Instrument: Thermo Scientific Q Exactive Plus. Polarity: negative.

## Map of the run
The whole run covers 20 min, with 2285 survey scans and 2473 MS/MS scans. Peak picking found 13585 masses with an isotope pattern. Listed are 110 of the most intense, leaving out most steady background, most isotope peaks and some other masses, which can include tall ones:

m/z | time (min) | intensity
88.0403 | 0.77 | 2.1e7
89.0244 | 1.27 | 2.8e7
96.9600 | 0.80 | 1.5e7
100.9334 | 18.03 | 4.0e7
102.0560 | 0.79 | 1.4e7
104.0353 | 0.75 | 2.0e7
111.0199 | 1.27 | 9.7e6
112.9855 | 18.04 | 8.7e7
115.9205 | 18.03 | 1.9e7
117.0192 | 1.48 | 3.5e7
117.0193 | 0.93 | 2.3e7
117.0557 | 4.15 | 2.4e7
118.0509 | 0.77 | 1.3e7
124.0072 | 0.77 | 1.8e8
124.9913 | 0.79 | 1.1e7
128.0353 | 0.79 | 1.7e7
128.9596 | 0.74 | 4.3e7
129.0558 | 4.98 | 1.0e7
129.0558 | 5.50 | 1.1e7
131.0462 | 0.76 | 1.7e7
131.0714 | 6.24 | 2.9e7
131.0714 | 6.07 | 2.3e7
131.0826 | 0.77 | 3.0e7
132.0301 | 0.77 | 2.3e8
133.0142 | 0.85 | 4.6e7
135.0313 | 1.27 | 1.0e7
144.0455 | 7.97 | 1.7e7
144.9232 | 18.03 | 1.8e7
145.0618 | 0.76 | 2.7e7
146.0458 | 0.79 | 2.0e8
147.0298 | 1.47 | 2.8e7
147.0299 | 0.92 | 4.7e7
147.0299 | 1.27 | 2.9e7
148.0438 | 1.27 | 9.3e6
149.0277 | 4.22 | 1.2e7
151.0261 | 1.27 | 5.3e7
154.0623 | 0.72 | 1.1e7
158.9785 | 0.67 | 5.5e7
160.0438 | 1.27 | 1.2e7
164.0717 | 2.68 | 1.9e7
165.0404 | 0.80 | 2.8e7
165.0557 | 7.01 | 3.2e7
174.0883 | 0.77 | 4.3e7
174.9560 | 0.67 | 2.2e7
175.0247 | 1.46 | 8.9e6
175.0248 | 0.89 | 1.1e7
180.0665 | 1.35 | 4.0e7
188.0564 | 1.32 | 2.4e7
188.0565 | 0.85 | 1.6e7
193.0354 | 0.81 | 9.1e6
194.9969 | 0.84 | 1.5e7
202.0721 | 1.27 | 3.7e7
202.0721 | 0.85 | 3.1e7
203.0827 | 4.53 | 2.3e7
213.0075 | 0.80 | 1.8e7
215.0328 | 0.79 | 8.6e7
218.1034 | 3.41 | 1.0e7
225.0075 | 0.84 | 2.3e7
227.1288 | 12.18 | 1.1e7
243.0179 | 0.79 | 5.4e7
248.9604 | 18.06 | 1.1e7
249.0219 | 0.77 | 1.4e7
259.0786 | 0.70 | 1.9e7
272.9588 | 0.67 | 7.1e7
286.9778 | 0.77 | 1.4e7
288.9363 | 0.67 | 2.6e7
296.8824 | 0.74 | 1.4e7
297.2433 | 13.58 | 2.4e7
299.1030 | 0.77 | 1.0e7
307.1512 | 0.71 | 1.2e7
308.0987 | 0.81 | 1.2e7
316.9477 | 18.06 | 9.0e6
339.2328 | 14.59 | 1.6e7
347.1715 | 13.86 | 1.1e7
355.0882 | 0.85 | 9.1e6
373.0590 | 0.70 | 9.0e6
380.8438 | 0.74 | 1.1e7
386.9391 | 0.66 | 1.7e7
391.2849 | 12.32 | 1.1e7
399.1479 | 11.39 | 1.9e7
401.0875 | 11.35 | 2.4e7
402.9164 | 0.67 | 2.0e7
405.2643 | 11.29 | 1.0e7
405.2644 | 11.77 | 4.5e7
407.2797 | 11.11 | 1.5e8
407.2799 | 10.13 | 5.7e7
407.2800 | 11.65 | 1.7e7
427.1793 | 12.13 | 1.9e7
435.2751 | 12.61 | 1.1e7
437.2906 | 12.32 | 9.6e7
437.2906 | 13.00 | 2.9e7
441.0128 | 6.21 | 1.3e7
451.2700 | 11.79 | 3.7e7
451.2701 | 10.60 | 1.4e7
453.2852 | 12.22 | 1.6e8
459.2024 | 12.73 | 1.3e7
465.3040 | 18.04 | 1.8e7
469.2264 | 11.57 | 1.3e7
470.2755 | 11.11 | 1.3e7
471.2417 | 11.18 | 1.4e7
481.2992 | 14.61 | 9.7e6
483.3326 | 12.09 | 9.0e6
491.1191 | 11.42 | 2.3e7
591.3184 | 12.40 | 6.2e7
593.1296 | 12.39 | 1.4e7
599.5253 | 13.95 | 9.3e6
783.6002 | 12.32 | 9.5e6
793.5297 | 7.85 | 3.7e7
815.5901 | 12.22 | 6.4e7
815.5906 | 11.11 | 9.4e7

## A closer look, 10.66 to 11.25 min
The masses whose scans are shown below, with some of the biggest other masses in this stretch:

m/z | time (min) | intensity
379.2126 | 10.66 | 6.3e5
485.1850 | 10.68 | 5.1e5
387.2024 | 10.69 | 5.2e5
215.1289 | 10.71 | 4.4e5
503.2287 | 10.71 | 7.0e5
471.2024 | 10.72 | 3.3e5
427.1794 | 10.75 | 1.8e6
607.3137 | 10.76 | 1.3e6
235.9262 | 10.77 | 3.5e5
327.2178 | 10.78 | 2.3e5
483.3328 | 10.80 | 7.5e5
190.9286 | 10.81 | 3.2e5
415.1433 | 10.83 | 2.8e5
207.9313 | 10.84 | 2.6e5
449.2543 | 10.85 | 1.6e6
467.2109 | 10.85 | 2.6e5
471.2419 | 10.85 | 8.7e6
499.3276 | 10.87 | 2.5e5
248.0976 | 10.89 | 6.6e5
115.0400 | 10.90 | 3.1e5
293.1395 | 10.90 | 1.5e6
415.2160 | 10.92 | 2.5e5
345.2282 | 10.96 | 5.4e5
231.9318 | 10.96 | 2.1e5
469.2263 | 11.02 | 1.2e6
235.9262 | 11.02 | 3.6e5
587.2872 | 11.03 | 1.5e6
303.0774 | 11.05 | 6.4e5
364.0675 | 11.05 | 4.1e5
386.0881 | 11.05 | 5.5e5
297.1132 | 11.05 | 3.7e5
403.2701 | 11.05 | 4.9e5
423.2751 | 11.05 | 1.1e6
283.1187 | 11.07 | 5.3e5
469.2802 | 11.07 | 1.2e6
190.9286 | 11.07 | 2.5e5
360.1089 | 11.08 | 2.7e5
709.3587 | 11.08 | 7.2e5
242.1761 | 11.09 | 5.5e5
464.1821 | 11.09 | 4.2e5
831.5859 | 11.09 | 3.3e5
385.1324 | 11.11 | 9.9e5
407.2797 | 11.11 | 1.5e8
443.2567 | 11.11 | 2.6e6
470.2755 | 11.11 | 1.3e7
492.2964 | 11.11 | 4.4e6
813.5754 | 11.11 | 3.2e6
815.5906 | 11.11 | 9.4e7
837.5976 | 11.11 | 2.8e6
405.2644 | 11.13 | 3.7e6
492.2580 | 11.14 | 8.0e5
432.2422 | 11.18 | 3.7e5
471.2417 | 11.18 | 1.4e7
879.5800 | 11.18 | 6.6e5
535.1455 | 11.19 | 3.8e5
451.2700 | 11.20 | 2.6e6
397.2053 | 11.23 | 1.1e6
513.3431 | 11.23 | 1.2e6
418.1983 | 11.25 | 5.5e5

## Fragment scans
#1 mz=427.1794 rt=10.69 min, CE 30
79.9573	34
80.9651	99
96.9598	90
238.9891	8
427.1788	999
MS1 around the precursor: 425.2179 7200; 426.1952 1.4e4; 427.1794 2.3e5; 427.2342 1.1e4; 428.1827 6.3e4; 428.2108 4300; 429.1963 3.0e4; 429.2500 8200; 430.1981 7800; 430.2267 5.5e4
C21H31O7S-; most likely C21H32O7S as [M-H]-. No structure assigned. Class: Steroids and steroid derivatives.
Assigned peaks: m/z 427.1788 precursor; m/z 96.9598 HO4S-; m/z 80.9651 HO3S-

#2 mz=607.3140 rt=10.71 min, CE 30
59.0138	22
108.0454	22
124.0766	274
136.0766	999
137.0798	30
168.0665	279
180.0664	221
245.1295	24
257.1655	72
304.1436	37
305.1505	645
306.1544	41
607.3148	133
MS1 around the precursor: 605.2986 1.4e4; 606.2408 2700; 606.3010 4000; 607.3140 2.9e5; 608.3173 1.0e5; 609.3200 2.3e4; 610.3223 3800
C33H43N4O7-; most likely C33H44N4O7 as [M-H]-. No structure assigned. Class: Tetrapyrroles and derivatives.
Assigned peaks: m/z 607.3148 precursor; m/z 305.1505 C16H21N2O4-; m/z 257.1655 C16H21N2O-; m/z 180.0664 C9H10NO3-; m/z 168.0665 C8H10NO3-; m/z 136.0766 C8H10NO-; m/z 124.0766 C7H10NO-

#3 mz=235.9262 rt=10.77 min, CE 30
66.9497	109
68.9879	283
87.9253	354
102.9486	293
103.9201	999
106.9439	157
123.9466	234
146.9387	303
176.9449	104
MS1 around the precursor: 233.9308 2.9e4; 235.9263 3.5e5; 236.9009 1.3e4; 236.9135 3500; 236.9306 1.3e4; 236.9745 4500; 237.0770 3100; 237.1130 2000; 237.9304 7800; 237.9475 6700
Likely inorganic or metal-containing ion.

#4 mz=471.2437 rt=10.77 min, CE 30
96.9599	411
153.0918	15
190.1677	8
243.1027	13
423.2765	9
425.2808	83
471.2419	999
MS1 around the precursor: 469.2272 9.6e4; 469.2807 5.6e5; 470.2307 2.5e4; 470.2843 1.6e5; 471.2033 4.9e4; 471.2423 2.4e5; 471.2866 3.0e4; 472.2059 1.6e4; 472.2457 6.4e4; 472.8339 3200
Tentative composition C24H39O7S-.
Assigned peaks: m/z 471.2419 precursor; m/z 96.9599 HO4S-
Ranked candidates for C24H40O7S [M-H]-: 3-Ketopetromyzonol sulfate, CC(CCCOS(=O)(=O)O)C1CCC2C3C(O)CC4CC(=O)CCC4(C)C3CC(O)C12C, p=11%; CC(CCC(=O)O)C1CCC2C3CCC4CC(OS(=O)(=O)O)CCC4(C)C3CC(O)C12C, p=9%; Ursodeoxycholic acid 3-sulfate, CC(CCC(=O)O)C1CCC2C3C(O)CC4CC(OS(=O)(=O)O)CCC4(C)C3CCC12C, p=9%; deoxycholic acid 12-sulfate, CC(CCC(=O)O)C1CCC2C3CCC4CC(O)CCC4(C)C3CC(OS(=O)(=O)O)C12C, p=7%; not listed, p=64%

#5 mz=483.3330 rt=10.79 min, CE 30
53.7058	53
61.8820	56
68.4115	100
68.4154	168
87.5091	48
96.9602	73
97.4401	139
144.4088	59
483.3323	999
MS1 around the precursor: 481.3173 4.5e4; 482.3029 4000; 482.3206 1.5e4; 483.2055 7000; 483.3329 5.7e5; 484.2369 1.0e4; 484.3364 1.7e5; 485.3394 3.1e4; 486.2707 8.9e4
Tentative composition C27H47O7-. A better scan would help confirm this.

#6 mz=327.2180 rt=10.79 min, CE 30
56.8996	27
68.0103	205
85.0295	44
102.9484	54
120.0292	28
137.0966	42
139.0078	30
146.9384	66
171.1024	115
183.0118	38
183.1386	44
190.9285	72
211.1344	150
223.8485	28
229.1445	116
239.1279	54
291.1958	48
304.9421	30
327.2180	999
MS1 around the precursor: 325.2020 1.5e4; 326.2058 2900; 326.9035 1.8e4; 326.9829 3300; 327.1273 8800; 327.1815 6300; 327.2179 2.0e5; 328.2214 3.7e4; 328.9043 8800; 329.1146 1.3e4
The ion is C18H31O5-. Class: Fatty Acyls.
Assigned peaks: m/z 327.2180 precursor; m/z 291.1958 C18H27O3- loss of 2 H2O; m/z 239.1279 C13H19O4- loss of C5H12O; m/z 229.1445 C12H21O4- loss of C6H10O; m/z 211.1344 C12H19O3-; m/z 183.1386 C11H19O2-; m/z 171.1024 C9H15O3-; m/z 137.0966 C9H13O-; m/z 85.0295 C4H5O2-

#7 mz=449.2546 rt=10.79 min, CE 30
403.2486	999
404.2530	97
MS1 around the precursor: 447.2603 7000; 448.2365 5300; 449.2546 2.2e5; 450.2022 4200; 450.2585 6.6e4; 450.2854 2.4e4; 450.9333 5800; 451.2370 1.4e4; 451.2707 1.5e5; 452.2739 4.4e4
The ion is C25H37O7-.
Assigned peaks: m/z 403.2486 C24H35O5- loss of CH2O2

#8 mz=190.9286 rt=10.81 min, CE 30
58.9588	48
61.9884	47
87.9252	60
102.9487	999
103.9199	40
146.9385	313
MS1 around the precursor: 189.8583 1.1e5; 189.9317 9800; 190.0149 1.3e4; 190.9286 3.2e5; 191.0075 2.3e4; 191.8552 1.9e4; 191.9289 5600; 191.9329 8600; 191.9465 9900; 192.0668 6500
Likely inorganic or metal-containing ion.

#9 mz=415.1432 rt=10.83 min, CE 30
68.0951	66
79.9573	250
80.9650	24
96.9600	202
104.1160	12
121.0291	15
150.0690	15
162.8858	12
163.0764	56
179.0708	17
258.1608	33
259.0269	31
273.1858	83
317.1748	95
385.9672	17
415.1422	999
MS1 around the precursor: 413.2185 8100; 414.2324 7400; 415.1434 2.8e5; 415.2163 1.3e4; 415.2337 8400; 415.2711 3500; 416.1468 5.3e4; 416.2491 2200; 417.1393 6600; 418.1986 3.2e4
Formula candidates: C19H27O8S- 0.63. Top candidate: [M-H]- of C19H28O8S. If C19H27O8S-: peaks explained: 317.1748 C19H25O4-, 273.1858 C18H25O2-, 179.0708 C10H11O3-, 163.0764 C10H11O2-, 121.0291 C7H5O2-, 96.9600 HO4S-, 80.9650 HO3S-. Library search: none.

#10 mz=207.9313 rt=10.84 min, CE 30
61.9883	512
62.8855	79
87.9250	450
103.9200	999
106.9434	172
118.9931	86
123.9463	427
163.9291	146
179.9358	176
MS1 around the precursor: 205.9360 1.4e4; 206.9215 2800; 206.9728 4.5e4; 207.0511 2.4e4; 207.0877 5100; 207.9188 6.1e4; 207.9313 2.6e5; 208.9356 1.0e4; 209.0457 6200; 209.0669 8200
Likely inorganic or metal-containing ion.

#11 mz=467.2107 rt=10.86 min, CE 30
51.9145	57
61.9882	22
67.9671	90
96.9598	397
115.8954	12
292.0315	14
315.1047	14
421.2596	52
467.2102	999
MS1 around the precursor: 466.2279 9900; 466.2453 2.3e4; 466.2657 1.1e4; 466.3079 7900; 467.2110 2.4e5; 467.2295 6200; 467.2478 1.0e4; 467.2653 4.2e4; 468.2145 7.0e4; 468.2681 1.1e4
Tentative composition C24H35O7S-. Another ion of the same compound would help confirm this.
Assigned peaks: m/z 467.2102 precursor; m/z 96.9598 HO4S-

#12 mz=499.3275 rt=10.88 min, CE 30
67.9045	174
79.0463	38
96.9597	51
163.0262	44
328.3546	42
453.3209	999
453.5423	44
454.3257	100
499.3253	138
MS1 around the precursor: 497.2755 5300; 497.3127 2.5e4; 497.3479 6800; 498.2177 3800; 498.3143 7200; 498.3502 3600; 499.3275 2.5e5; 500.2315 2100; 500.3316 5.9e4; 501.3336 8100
Tentative composition C27H47O8-.
Assigned peaks: m/z 499.3253 precursor; m/z 453.3209 C26H45O6- loss of CH2O2

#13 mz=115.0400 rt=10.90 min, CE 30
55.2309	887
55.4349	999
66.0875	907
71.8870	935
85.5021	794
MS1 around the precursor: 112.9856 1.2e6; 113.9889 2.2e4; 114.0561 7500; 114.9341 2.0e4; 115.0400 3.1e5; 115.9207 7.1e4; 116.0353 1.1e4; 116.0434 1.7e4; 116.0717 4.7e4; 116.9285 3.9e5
The ion is C5H7O3-. A better scan would help confirm this. Much of the strong signal is not assigned to this ion.

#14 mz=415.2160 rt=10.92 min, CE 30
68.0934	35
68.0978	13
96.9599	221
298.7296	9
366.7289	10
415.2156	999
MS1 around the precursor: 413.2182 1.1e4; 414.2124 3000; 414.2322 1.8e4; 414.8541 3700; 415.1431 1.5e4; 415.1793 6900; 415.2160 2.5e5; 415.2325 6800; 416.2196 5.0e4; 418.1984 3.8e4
Formula candidates: C21H35O6S- 0.66. Top candidate: [M-H]- of C21H36O6S. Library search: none.

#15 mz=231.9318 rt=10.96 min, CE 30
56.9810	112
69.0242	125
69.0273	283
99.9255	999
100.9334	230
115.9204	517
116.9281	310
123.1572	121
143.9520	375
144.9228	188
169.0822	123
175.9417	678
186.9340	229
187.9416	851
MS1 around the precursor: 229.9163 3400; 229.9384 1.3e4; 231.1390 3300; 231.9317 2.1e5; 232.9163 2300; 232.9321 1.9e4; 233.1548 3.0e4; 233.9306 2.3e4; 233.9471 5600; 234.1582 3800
Likely inorganic or metal-containing ion.

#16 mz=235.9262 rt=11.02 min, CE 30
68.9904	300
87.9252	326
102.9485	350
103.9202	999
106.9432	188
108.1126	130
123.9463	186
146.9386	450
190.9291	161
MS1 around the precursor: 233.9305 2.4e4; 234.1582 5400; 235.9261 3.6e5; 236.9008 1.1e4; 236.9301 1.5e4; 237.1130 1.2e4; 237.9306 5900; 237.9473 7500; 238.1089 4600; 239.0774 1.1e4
Likely inorganic or metal-containing ion.

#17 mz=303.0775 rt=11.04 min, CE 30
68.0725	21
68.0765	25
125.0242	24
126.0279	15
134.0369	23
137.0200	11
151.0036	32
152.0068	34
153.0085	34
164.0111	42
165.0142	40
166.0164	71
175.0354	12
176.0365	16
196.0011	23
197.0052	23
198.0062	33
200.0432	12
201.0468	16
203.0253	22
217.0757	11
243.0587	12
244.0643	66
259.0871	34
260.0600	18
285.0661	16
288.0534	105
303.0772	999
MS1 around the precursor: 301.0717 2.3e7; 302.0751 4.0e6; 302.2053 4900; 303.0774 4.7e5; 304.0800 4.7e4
Neutral losses: H2O to 285.0661, CO2 to 259.0871, C3H2O3 to 217.0757. Formula: undetermined. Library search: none.

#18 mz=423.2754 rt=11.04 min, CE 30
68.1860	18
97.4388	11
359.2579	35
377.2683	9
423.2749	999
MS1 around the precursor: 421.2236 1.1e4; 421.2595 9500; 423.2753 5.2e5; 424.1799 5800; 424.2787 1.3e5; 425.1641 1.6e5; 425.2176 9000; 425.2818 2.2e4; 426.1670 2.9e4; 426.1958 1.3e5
The ion is C24H39O6-. Class: Steroids and steroid derivatives.
Assigned peaks: m/z 423.2749 precursor; m/z 377.2683 C23H37O4- loss of CH2O2; m/z 359.2579 C23H35O3- loss of CH2O2 + H2O

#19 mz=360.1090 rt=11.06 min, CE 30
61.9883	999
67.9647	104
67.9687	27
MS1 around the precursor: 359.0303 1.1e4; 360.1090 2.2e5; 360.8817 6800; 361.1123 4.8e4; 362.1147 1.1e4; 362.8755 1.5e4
Tentative composition C18H18NO7-.

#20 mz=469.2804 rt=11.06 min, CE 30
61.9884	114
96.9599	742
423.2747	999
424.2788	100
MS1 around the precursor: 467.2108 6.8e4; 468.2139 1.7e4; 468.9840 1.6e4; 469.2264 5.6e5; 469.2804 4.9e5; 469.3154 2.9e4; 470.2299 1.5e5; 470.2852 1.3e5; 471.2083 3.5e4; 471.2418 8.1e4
Tentative composition C25H41O8-. The spectrum may be mixed.
Assigned peaks: m/z 423.2747 C24H39O6- loss of CH2O2

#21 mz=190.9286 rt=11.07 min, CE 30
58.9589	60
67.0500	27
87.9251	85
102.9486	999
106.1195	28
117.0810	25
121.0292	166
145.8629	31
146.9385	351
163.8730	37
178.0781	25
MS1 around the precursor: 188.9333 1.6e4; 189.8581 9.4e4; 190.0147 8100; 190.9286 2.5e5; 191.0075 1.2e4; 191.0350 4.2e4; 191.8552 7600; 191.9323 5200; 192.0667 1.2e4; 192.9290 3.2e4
Likely inorganic or metal-containing ion.

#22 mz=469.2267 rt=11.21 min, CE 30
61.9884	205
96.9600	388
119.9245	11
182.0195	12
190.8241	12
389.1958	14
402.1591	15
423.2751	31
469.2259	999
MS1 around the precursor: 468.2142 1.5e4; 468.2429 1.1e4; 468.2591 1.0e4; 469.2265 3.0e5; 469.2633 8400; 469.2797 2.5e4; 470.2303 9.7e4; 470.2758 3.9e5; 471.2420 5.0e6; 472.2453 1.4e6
The ion is C24H37O7S-. Class: Steroids and steroid derivatives. A better scan would help confirm this.
Assigned peaks: m/z 469.2259 precursor; m/z 96.9600 HO4S-

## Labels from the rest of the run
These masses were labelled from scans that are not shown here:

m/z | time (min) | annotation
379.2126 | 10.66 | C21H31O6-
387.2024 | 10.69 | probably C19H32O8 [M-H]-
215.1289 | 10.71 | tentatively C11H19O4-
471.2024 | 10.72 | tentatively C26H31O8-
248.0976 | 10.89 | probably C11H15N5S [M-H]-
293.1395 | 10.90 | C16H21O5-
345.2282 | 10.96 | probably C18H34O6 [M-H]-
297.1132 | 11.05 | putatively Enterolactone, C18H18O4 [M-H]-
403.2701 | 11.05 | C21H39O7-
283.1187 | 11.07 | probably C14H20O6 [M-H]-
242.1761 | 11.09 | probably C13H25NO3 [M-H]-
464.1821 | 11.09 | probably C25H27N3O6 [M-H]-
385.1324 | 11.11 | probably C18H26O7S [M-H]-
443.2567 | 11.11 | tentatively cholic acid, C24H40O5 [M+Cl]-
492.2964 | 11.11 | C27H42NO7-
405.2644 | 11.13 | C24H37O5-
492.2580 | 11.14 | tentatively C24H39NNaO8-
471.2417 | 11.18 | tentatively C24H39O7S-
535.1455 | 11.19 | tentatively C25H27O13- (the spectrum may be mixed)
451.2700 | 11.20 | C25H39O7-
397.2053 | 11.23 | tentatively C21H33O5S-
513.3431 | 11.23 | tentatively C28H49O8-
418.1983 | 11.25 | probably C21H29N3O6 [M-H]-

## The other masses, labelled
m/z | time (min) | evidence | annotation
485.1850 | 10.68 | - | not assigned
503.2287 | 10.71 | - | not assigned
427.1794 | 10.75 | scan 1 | probably C21H32O7S [M-H]-
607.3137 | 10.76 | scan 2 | probably C33H44N4O7 [M-H]-
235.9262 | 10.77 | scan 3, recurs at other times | probably an inorganic or metal-containing ion (perhaps background, or a peak's tail)
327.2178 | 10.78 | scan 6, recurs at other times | C18H31O5- (perhaps background, or a peak's tail)
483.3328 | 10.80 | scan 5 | tentatively C27H47O7-
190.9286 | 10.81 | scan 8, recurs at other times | probably an inorganic or metal-containing ion (perhaps background, or a peak's tail)
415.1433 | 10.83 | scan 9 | not assigned
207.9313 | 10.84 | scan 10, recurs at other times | probably an inorganic or metal-containing ion (perhaps background, or a peak's tail)
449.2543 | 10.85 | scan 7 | C25H37O7-
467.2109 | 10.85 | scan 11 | tentatively C24H35O7S-
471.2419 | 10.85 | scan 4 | tentatively C24H39O7S-
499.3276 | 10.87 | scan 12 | tentatively C27H47O8-
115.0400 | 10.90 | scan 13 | probably C5H7O3- (the spectrum may be mixed)
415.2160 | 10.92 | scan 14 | not assigned
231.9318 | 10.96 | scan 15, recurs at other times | probably an inorganic or metal-containing ion (perhaps background, or a peak's tail)
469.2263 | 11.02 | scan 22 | probably C24H37O7S-
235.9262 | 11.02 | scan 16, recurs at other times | probably an inorganic or metal-containing ion (perhaps background, or a peak's tail)
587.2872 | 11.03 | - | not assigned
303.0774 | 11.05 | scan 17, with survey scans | probably an isotope peak of 301.0716
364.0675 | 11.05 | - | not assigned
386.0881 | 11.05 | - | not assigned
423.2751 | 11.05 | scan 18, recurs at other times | C24H39O6- (perhaps background, or a peak's tail)
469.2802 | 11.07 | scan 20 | tentatively C25H41O8- (the spectrum may be mixed)
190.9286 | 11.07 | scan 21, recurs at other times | probably an inorganic or metal-containing ion (perhaps background, or a peak's tail)
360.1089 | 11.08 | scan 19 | tentatively C18H18NO7-
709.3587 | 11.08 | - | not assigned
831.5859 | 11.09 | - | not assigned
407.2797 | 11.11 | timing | probably [M-H]- of the molecule that gives 443.2567 (tentatively cholic acid)
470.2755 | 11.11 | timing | probably [M+NO3]- of the molecule that gives 443.2567 (tentatively cholic acid)
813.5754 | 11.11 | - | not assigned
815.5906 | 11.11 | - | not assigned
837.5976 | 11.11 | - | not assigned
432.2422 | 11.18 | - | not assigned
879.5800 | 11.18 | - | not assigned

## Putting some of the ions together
- At 11.11 min, 3 masses probably come from one molecule, tentatively cholic acid (C24H40O5): 443.2567 [M+Cl]-, 407.2797 [M-H]- and 470.2755 [M+NO3]-.